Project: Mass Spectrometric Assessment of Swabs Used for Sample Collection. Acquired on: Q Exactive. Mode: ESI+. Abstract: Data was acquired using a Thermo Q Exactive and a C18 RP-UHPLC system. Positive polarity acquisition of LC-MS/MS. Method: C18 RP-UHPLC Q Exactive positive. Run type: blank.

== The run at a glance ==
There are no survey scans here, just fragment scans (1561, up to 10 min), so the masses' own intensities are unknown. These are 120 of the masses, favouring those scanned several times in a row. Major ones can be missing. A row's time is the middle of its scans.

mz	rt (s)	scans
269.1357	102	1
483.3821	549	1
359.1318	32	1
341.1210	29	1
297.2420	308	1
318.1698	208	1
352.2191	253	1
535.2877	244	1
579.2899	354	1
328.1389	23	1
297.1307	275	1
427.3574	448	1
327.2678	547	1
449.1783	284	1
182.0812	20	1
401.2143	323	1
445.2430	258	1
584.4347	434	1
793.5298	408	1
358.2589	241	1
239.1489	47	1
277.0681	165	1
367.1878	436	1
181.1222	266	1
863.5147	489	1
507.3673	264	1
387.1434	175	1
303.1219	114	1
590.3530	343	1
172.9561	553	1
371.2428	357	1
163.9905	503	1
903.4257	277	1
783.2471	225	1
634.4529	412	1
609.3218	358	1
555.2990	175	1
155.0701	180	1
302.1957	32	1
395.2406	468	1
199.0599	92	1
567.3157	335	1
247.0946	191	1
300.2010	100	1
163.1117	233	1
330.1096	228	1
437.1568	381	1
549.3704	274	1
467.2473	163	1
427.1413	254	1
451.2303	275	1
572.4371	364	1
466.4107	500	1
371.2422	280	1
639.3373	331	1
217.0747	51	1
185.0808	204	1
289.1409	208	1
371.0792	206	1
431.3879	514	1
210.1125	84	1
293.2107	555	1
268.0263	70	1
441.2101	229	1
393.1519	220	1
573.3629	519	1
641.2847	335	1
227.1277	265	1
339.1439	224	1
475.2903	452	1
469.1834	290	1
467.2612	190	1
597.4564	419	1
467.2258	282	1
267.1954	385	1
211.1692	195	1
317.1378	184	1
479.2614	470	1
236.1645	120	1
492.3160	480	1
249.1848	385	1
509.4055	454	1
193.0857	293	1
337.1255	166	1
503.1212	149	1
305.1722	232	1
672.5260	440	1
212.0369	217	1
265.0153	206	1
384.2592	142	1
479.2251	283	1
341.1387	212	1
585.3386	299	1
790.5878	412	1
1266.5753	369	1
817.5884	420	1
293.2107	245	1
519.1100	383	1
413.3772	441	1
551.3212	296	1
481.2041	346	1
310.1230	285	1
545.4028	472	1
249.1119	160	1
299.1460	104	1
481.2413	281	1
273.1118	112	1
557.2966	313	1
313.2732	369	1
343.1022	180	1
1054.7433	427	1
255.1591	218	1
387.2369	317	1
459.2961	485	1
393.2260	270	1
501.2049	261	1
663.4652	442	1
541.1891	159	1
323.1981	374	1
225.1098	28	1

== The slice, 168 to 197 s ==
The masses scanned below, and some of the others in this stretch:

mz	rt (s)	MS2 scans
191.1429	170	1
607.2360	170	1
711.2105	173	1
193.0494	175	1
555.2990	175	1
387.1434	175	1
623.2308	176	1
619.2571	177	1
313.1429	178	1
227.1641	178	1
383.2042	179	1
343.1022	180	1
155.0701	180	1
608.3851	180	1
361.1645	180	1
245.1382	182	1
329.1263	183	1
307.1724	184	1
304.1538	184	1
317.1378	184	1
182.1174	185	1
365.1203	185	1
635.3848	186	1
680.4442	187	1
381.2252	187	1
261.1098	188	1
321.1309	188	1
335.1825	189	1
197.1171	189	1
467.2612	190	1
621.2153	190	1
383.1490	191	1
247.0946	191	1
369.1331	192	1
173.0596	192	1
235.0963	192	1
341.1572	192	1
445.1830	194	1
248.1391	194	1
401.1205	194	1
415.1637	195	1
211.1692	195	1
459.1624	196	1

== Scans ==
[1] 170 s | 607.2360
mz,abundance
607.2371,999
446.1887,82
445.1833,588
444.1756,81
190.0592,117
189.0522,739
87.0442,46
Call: C28H40NaO13+; most likely C28H40O13 as [M+Na]+. No structure assigned. Confidence 0.96. Class: Lignan glycosides.
Possible structures for C28H40O13 [M+Na]+ (probability):
  45% COc1cc(CC(CO)C(CO)Cc2cc(OC)c(OC3OC(CO)C(O)C(O)C3O)c(OC)c2)cc(OC)c1O
  4% COCC(Cc1cc(OC)c(O)c(OC)c1)C(COC1OC(CO)C(O)C(O)C1O)Cc1cc(O)c(O)c(OC)c1
  3% COc1cc(CC(CO)C(COC2OC(CO)C(O)C(O)C2O)Cc2cc(OC)c(O)c(OC)c2)cc(OC)c1O
  48% none of these
Annotated peaks:
  87.0442: C4H7O2+
  189.0522: C9H10NaO3+
  444.1756: C22H29NaO8+•
  445.1833: C22H30NaO8+
  607.2371: C28H40NaO13+ (precursor)

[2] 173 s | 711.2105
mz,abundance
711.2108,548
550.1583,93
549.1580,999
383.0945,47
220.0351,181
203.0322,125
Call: C30H40NaO18+; most likely C30H40O18 as [M+Na]+. No structure assigned. Confidence 0.98. Class: Tannins.
Possible structures for C30H40O18 [M+Na]+ (probability):
  15% COc1cc(C(=O)OCC2OC(Oc3c(OC)cc(CO)cc3OC)C(O)C(O)C2O)cc(OC)c1OC1OC(CO)C(O)C(O)C1O (in silico)
  6% COc1cc(OC2OC(COC(=O)c3cc(OC)c(OC4OC(CO)C(O)C(O)C4O)c(OC)c3)C(O)C(O)C2O)cc(OC)c1OC (in silico)
  79% none of these
Annotated peaks:
  203.0322: C9H8NaO4+
  220.0351: C9H9NaO5+•
  383.0945: C15H20NaO10+
  549.1580: C24H30NaO13+
  711.2108: C30H40NaO18+ (precursor)

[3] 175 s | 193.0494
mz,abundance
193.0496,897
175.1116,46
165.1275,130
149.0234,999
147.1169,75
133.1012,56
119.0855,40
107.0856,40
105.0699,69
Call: The ion is C10H9O4+. Confidence 0.98.
Possible structures (probability):
  14% 4-[(2-hydroxyethoxy)carbonyl]benzoic acid, O=C(O)c1ccc(C(=O)OCCO)cc1 as [M+H-H2O]+
  9% 3,4-dihydro-2,5-benzodioxocine-1,6-dione, O=C1OCCOC(=O)c2ccccc21 as [M+H]+
  7% 3,6-dioxabicyclo[6.3.1]dodeca-1(12),8,10-triene-2,7-dione, O=C1OCCOC(=O)c2cccc1c2 as [M+H]+
  5% 3,6-dioxabicyclo[6.2.2]dodeca-1(10),8,11-triene-2,7-dione, O=C1OCCOC(=O)c2ccc1cc2 as [M+H]+
  65% none of these
Annotated peaks:
  105.0699: C8H9+
  149.0234: C8H5O3+
  193.0496: C10H9O4+ (precursor)

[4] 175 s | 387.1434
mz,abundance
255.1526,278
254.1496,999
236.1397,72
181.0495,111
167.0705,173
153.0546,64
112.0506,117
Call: The ion is C21H23O7+. This scan alone may not settle the call. Much of the strong signal is not assigned to this ion.

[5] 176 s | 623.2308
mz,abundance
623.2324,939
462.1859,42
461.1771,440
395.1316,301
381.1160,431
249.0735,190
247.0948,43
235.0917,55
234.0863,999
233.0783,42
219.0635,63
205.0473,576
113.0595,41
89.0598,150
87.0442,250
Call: C28H40NaO14+; most likely C28H40O14 as [M+Na]+. No structure assigned. Confidence 0.94.
Possible structures for C28H40O14 [M+Na]+ (probability):
  16% COc1cc(CCCO)cc(OC)c1OC(CO)C(O)c1cc(OC)c(OC2OC(CO)C(O)C(O)C2O)c(OC)c1 (in silico)
  84% none of these
Annotated peaks:
  87.0442: C4H7O2+
  89.0598: C4H9O2+
  113.0595: C6H9O2+
  205.0473: C9H10NaO4+
  219.0635: C10H12NaO4+
  233.0783: C11H14NaO4+
  234.0863: C11H15NaO4+•
  247.0948: C12H16NaO4+
  249.0735: C11H14NaO5+
  381.1160: C16H22NaO9+
  395.1316: C17H24NaO9+
  461.1771: C22H30NaO9+
  623.2324: C28H40NaO14+ (precursor)

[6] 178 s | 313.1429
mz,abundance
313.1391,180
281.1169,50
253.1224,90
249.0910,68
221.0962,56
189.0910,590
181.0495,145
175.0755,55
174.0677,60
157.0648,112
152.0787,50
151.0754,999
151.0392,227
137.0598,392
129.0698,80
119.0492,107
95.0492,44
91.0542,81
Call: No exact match. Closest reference: 1-(4-hydroxy-3-methoxyphenyl)-6-methoxy-2,3-dimethyl-3,4-dihydro-1H-naphthalene-2,7-diol, COc1cc(C2c3cc(O)c(OC)cc3CC(C)C2(C)O)ccc1O ([M+H-H2O]+ 327.1591), shifted by -14.0157 (-CH2). That gives C19H21O4+. The formula is firmer than the structure.
Annotated peaks:
  91.0542: C7H7+
  119.0492: C8H7O+
  129.0698: C10H9+
  137.0598: C8H9O2+
  151.0754: C9H11O2+
  157.0648: C11H9O+
  175.0755: C11H11O2+
  189.0910: C12H13O2+

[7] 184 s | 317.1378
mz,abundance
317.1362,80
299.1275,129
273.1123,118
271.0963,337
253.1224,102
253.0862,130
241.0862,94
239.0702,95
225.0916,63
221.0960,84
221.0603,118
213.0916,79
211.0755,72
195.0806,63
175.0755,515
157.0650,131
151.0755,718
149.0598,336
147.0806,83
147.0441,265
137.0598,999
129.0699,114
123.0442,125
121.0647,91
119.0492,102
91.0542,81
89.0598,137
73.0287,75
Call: The ion is C18H21O5+. Confidence 1.00.
Annotated peaks:
  73.0287: C3H5O2+
  91.0542: C7H7+
  119.0492: C8H7O+
  121.0647: C8H9O+
  123.0442: C7H7O2+
  129.0699: C10H9+
  137.0598: C8H9O2+
  147.0441: C9H7O2+
  147.0806: C10H11O+
  149.0598: C9H9O2+
  151.0755: C9H11O2+
  157.0650: C11H9O+
  175.0755: C11H11O2+
  195.0806: C14H11O+
  211.0755: C14H11O2+
  213.0916: C14H13O2+
  221.0603: C15H9O2+
  221.0960: C16H13O+
  225.0916: C15H13O2+
  239.0702: C15H11O3+
  241.0862: C15H13O3+
  253.0862: C16H13O3+
  253.1224: C17H17O2+
  271.0963: C16H15O4+
  273.1123: C16H17O4+
  299.1275: C18H19O4+
  317.1362: C18H21O5+ (precursor)

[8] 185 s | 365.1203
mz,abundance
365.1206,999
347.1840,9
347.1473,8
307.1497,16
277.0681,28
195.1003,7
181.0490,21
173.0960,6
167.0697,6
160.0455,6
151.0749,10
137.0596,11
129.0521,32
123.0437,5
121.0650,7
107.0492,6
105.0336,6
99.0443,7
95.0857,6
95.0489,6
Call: C16H22NaO8+; most likely C16H22O8 as [M+Na]+. No structure assigned. Confidence 0.95.
Possible structures for C16H22O8 [M+Na]+ (probability):
  25% bis[2-(2-hydroxyethoxy)ethyl] benzene-1,2-dicarboxylate, O=C(OCCOCCO)c1ccccc1C(=O)OCCOCCO
  11% bis[2-(2-hydroxyethoxy)ethyl] benzene-1,4-dicarboxylate, O=C(OCCOCCO)c1ccc(C(=O)OCCOCCO)cc1
  8% bis(2,2-dimethoxyethyl) benzene-1,4-dicarboxylate, COC(COC(=O)c1ccc(C(=O)OCC(OC)OC)cc1)OC
  7% bis(2,2-dimethoxyethyl) benzene-1,2-dicarboxylate, COC(COC(=O)c1ccccc1C(=O)OCC(OC)OC)OC
  49% none of these
Annotated peaks:
  95.0489: C6H7O+
  95.0857: C7H11+
  99.0443: C5H7O2+
  105.0336: C7H5O+
  107.0492: C7H7O+
  121.0650: C8H9O+
  123.0437: C7H7O2+
  129.0521: C4H10NaO3+
  137.0596: C8H9O2+
  151.0749: C9H11O2+
  167.0697: C9H11O3+
  173.0960: C12H13O+
  181.0490: C9H9O4+
  195.1003: C9H16NaO3+
  277.0681: C12H14NaO6+
  365.1206: C16H22NaO8+ (precursor)

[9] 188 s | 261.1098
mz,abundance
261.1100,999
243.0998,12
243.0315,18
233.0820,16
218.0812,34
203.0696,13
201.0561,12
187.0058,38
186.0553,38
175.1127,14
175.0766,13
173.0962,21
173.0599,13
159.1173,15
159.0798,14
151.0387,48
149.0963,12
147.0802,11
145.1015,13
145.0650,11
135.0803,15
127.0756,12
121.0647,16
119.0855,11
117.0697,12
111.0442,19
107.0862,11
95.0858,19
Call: Best ion formula, uncertain: C13H18NaO4+. This spectrum alone may not be enough to confirm it. Confidence 0.60.
Annotated peaks:
  95.0858: C7H11+
  107.0862: C8H11+
  111.0442: C6H7O2+
  117.0697: C9H9+
  119.0855: C9H11+
  121.0647: C8H9O+
  127.0756: C7H11O2+
  135.0803: C9H11O+
  145.0650: C10H9O+
  145.1015: C11H13+
  147.0802: C10H11O+
  149.0963: C10H13O+
  151.0387: C8H7O3+
  159.0798: C11H11O+
  159.1173: C12H15+
  173.0599: C11H9O2+
  173.0962: C12H13O+
  175.1127: C12H15O+
  243.0998: C13H16NaO3+
  261.1100: C13H18NaO4+ (precursor)

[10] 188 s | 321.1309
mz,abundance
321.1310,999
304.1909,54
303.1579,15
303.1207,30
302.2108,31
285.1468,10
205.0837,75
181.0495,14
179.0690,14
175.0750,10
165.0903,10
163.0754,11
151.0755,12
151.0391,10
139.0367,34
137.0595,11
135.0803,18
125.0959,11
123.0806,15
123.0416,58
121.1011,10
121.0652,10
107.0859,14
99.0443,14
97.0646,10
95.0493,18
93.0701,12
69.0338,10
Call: C15H22NaO6+; most likely C15H22O6 as [M+Na]+. No structure assigned. Confidence 0.90.
Annotated peaks:
  69.0338: C4H5O+
  93.0701: C7H9+
  95.0493: C6H7O+
  97.0646: C6H9O+
  99.0443: C5H7O2+
  107.0859: C8H11+
  121.0652: C8H9O+
  121.1011: C9H13+
  123.0416: C5H8NaO2+
  123.0806: C8H11O+
  125.0959: C8H13O+
  135.0803: C9H11O+
  137.0595: C8H9O2+
  139.0367: C5H8NaO3+
  151.0391: C8H7O3+
  151.0755: C9H11O2+
  163.0754: C10H11O2+
  165.0903: C10H13O2+
  175.0750: C11H11O2+
  181.0495: C9H9O4+
  205.0837: C10H14NaO3+
  303.1207: C15H20NaO5+
  321.1310: C15H22NaO6+ (precursor)

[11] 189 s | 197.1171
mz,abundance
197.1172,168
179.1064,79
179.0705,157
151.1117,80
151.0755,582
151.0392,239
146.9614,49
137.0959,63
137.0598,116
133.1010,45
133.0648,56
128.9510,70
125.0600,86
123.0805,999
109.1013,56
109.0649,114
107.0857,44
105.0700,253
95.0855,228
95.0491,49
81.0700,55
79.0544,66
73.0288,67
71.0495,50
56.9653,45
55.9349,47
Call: The ion is C11H17O3+. Confidence 1.00.
Annotated peaks:
  71.0495: C4H7O+
  73.0288: C3H5O2+
  79.0544: C6H7+
  81.0700: C6H9+
  95.0491: C6H7O+
  95.0855: C7H11+
  105.0700: C8H9+
  107.0857: C8H11+
  109.0649: C7H9O+
  109.1013: C8H13+
  123.0805: C8H11O+
  125.0600: C7H9O2+
  133.0648: C9H9O+
  133.1010: C10H13+
  137.0598: C8H9O2+
  137.0959: C9H13O+
  151.0755: C9H11O2+
  151.1117: C10H15O+
  179.1064: C11H15O2+
  197.1172: C11H17O3+ (precursor)

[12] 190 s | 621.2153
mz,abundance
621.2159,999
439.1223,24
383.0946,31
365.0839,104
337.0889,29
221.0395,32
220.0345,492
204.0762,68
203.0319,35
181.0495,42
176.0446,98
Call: C28H38NaO14+; most likely C28H38O14 as [M+Na]+. No structure assigned. Confidence 0.98.
Annotated peaks:
  176.0446: C8H9NaO3+•
  181.0495: C9H9O4+
  203.0319: C9H8NaO4+
  204.0762: C10H13NaO3+•
  220.0345: C9H9NaO5+•
  337.0889: C14H18NaO8+
  365.0839: C15H18NaO9+
  383.0946: C15H20NaO10+
  621.2159: C28H38NaO14+ (precursor)

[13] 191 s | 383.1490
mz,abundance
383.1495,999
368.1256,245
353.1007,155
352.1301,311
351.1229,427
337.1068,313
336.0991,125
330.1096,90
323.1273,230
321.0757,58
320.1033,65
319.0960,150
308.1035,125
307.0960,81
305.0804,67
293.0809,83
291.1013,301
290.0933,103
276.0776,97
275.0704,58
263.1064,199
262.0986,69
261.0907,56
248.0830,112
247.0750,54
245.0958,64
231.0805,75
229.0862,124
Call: The ion is C22H23O6+. Confidence 1.00.
Annotated peaks:
  229.0862: C14H13O3+
  231.0805: C17H11O+
  245.0958: C18H13O+
  247.0750: C17H11O2+
  248.0830: C17H12O2+•
  261.0907: C18H13O2+
  262.0986: C18H14O2+•
  263.1064: C18H15O2+
  276.0776: C18H12O3+•
  290.0933: C19H14O3+•
  291.1013: C19H15O3+
  293.0809: C18H13O4+
  305.0804: C19H13O4+
  307.0960: C19H15O4+
  308.1035: C19H16O4+•
  319.0960: C20H15O4+
  320.1033: C20H16O4+•
  321.0757: C19H13O5+
  323.1273: C20H19O4+
  330.1096: C18H18O6+•
  336.0991: C20H16O5+•
  337.1068: C20H17O5+
  351.1229: C21H19O5+
  352.1301: C21H20O5+•
  353.1007: C20H17O6+
  368.1256: C21H20O6+•
  383.1495: C22H23O6+ (precursor)

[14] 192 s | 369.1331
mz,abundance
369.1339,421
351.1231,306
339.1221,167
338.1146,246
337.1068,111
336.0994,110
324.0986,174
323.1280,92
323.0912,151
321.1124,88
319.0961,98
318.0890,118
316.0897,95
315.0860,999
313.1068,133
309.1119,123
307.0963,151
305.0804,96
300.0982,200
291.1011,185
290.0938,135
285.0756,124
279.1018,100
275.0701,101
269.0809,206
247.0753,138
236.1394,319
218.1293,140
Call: The ion is C21H21O6+. Confidence 0.99.
Annotated peaks:
  247.0753: C17H11O2+
  269.0809: C16H13O4+
  275.0701: C18H11O3+
  279.1018: C18H15O3+
  285.0756: C16H13O5+
  290.0938: C19H14O3+•
  291.1011: C19H15O3+
  300.0982: C17H16O5+•
  305.0804: C19H13O4+
  307.0963: C19H15O4+
  309.1119: C19H17O4+
  313.1068: C18H17O5+
  315.0860: C17H15O6+
  318.0890: C20H14O4+•
  319.0961: C20H15O4+
  321.1124: C20H17O4+
  323.0912: C19H15O5+
  323.1280: C20H19O4+
  324.0986: C19H16O5+•
  336.0994: C20H16O5+•
  337.1068: C20H17O5+
  338.1146: C20H18O5+•
  339.1221: C20H19O5+
  351.1231: C21H19O5+
  369.1339: C21H21O6+ (precursor)

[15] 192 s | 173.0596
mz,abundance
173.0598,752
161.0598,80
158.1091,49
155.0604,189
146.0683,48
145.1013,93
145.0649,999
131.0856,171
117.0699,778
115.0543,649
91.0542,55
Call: The ion is C11H9O2+. Confidence 1.00.
Annotated peaks:
  91.0542: C7H7+
  115.0543: C9H7+
  117.0699: C9H9+
  145.0649: C10H9O+
  173.0598: C11H9O2+ (precursor)

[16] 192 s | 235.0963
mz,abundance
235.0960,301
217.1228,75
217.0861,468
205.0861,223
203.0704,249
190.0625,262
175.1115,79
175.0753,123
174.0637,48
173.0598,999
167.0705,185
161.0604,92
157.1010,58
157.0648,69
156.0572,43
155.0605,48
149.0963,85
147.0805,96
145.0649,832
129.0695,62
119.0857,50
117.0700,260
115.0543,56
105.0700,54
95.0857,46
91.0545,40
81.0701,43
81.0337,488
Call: The ion is C13H15O4+. Confidence 1.00.
Annotated peaks:
  81.0337: C5H5O+
  81.0701: C6H9+
  91.0545: C7H7+
  95.0857: C7H11+
  105.0700: C8H9+
  115.0543: C9H7+
  117.0700: C9H9+
  119.0857: C9H11+
  129.0695: C10H9+
  145.0649: C10H9O+
  147.0805: C10H11O+
  149.0963: C10H13O+
  157.0648: C11H9O+
  157.1010: C12H13+
  161.0604: C10H9O2+
  167.0705: C9H11O3+
  173.0598: C11H9O2+
  175.0753: C11H11O2+
  190.0625: C11H10O3+•
  203.0704: C12H11O3+
  205.0861: C12H13O3+
  217.0861: C13H13O3+
  235.0960: C13H15O4+ (precursor)

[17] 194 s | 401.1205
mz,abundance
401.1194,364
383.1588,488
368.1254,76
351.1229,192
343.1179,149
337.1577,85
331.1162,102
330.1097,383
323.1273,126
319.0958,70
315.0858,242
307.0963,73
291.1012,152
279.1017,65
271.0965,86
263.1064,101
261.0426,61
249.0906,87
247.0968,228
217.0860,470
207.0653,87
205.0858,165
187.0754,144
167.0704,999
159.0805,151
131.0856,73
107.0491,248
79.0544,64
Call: C19H22NaO8+; most likely C19H22O8 as [M+Na]+. No structure assigned. Confidence 0.78.
Annotated peaks:
  79.0544: C6H7+
  107.0491: C7H7O+
  131.0856: C10H11+
  159.0805: C11H11O+
  167.0704: C9H11O3+
  187.0754: C12H11O2+
  205.0858: C12H13O3+
  207.0653: C11H11O4+
  217.0860: C13H13O3+
  247.0968: C14H15O4+
  249.0906: C17H13O2+
  263.1064: C18H15O2+
  271.0965: C16H15O4+
  279.1017: C18H15O3+
  307.0963: C19H15O4+
  315.0858: C17H15O6+
  330.1097: C18H18O6+•
  331.1162: C16H20NaO6+
  343.1179: C19H19O6+
  401.1194: C19H22NaO8+ (precursor)

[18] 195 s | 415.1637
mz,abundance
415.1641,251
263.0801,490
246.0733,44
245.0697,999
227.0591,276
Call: Formula candidates: C17H27N4O6S+ 0.08.

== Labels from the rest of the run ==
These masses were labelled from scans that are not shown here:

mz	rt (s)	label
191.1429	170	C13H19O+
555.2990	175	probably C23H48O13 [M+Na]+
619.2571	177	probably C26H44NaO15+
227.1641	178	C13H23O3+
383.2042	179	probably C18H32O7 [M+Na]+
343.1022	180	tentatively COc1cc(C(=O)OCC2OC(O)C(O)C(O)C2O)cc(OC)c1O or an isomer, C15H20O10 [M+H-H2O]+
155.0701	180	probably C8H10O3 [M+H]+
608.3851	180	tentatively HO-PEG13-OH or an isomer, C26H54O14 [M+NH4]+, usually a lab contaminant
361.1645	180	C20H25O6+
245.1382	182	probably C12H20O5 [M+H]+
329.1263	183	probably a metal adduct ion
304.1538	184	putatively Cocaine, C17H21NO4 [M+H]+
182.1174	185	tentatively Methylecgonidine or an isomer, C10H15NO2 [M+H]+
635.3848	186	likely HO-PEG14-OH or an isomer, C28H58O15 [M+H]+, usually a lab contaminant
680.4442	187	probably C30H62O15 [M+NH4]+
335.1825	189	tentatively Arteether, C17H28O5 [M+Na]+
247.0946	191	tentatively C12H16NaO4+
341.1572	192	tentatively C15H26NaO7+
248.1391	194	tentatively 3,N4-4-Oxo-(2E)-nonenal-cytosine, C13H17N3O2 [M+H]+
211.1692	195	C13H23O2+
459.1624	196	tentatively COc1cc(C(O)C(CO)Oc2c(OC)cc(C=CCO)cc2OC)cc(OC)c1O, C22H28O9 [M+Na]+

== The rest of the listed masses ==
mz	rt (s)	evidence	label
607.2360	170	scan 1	probably C28H40O13 [M+Na]+
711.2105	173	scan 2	probably C30H40O18 [M+Na]+
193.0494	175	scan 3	C10H9O4+
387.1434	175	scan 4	probably C21H23O7+ (the spectrum may be mixed)
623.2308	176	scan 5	probably C28H40O14 [M+Na]+
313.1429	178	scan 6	C19H21O4+
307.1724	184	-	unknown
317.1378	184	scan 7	C18H21O5+
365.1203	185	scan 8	probably C16H22O8 [M+Na]+
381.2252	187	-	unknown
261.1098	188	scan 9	tentatively C13H18NaO4+
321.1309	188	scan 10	probably C15H22O6 [M+Na]+
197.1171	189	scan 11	C11H17O3+
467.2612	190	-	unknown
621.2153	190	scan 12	probably C28H38O14 [M+Na]+
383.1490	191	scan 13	C22H23O6+
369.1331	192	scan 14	C21H21O6+
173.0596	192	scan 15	C11H9O2+
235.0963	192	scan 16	C13H15O4+
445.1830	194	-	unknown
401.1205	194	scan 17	probably C19H22O8 [M+Na]+
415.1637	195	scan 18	unknown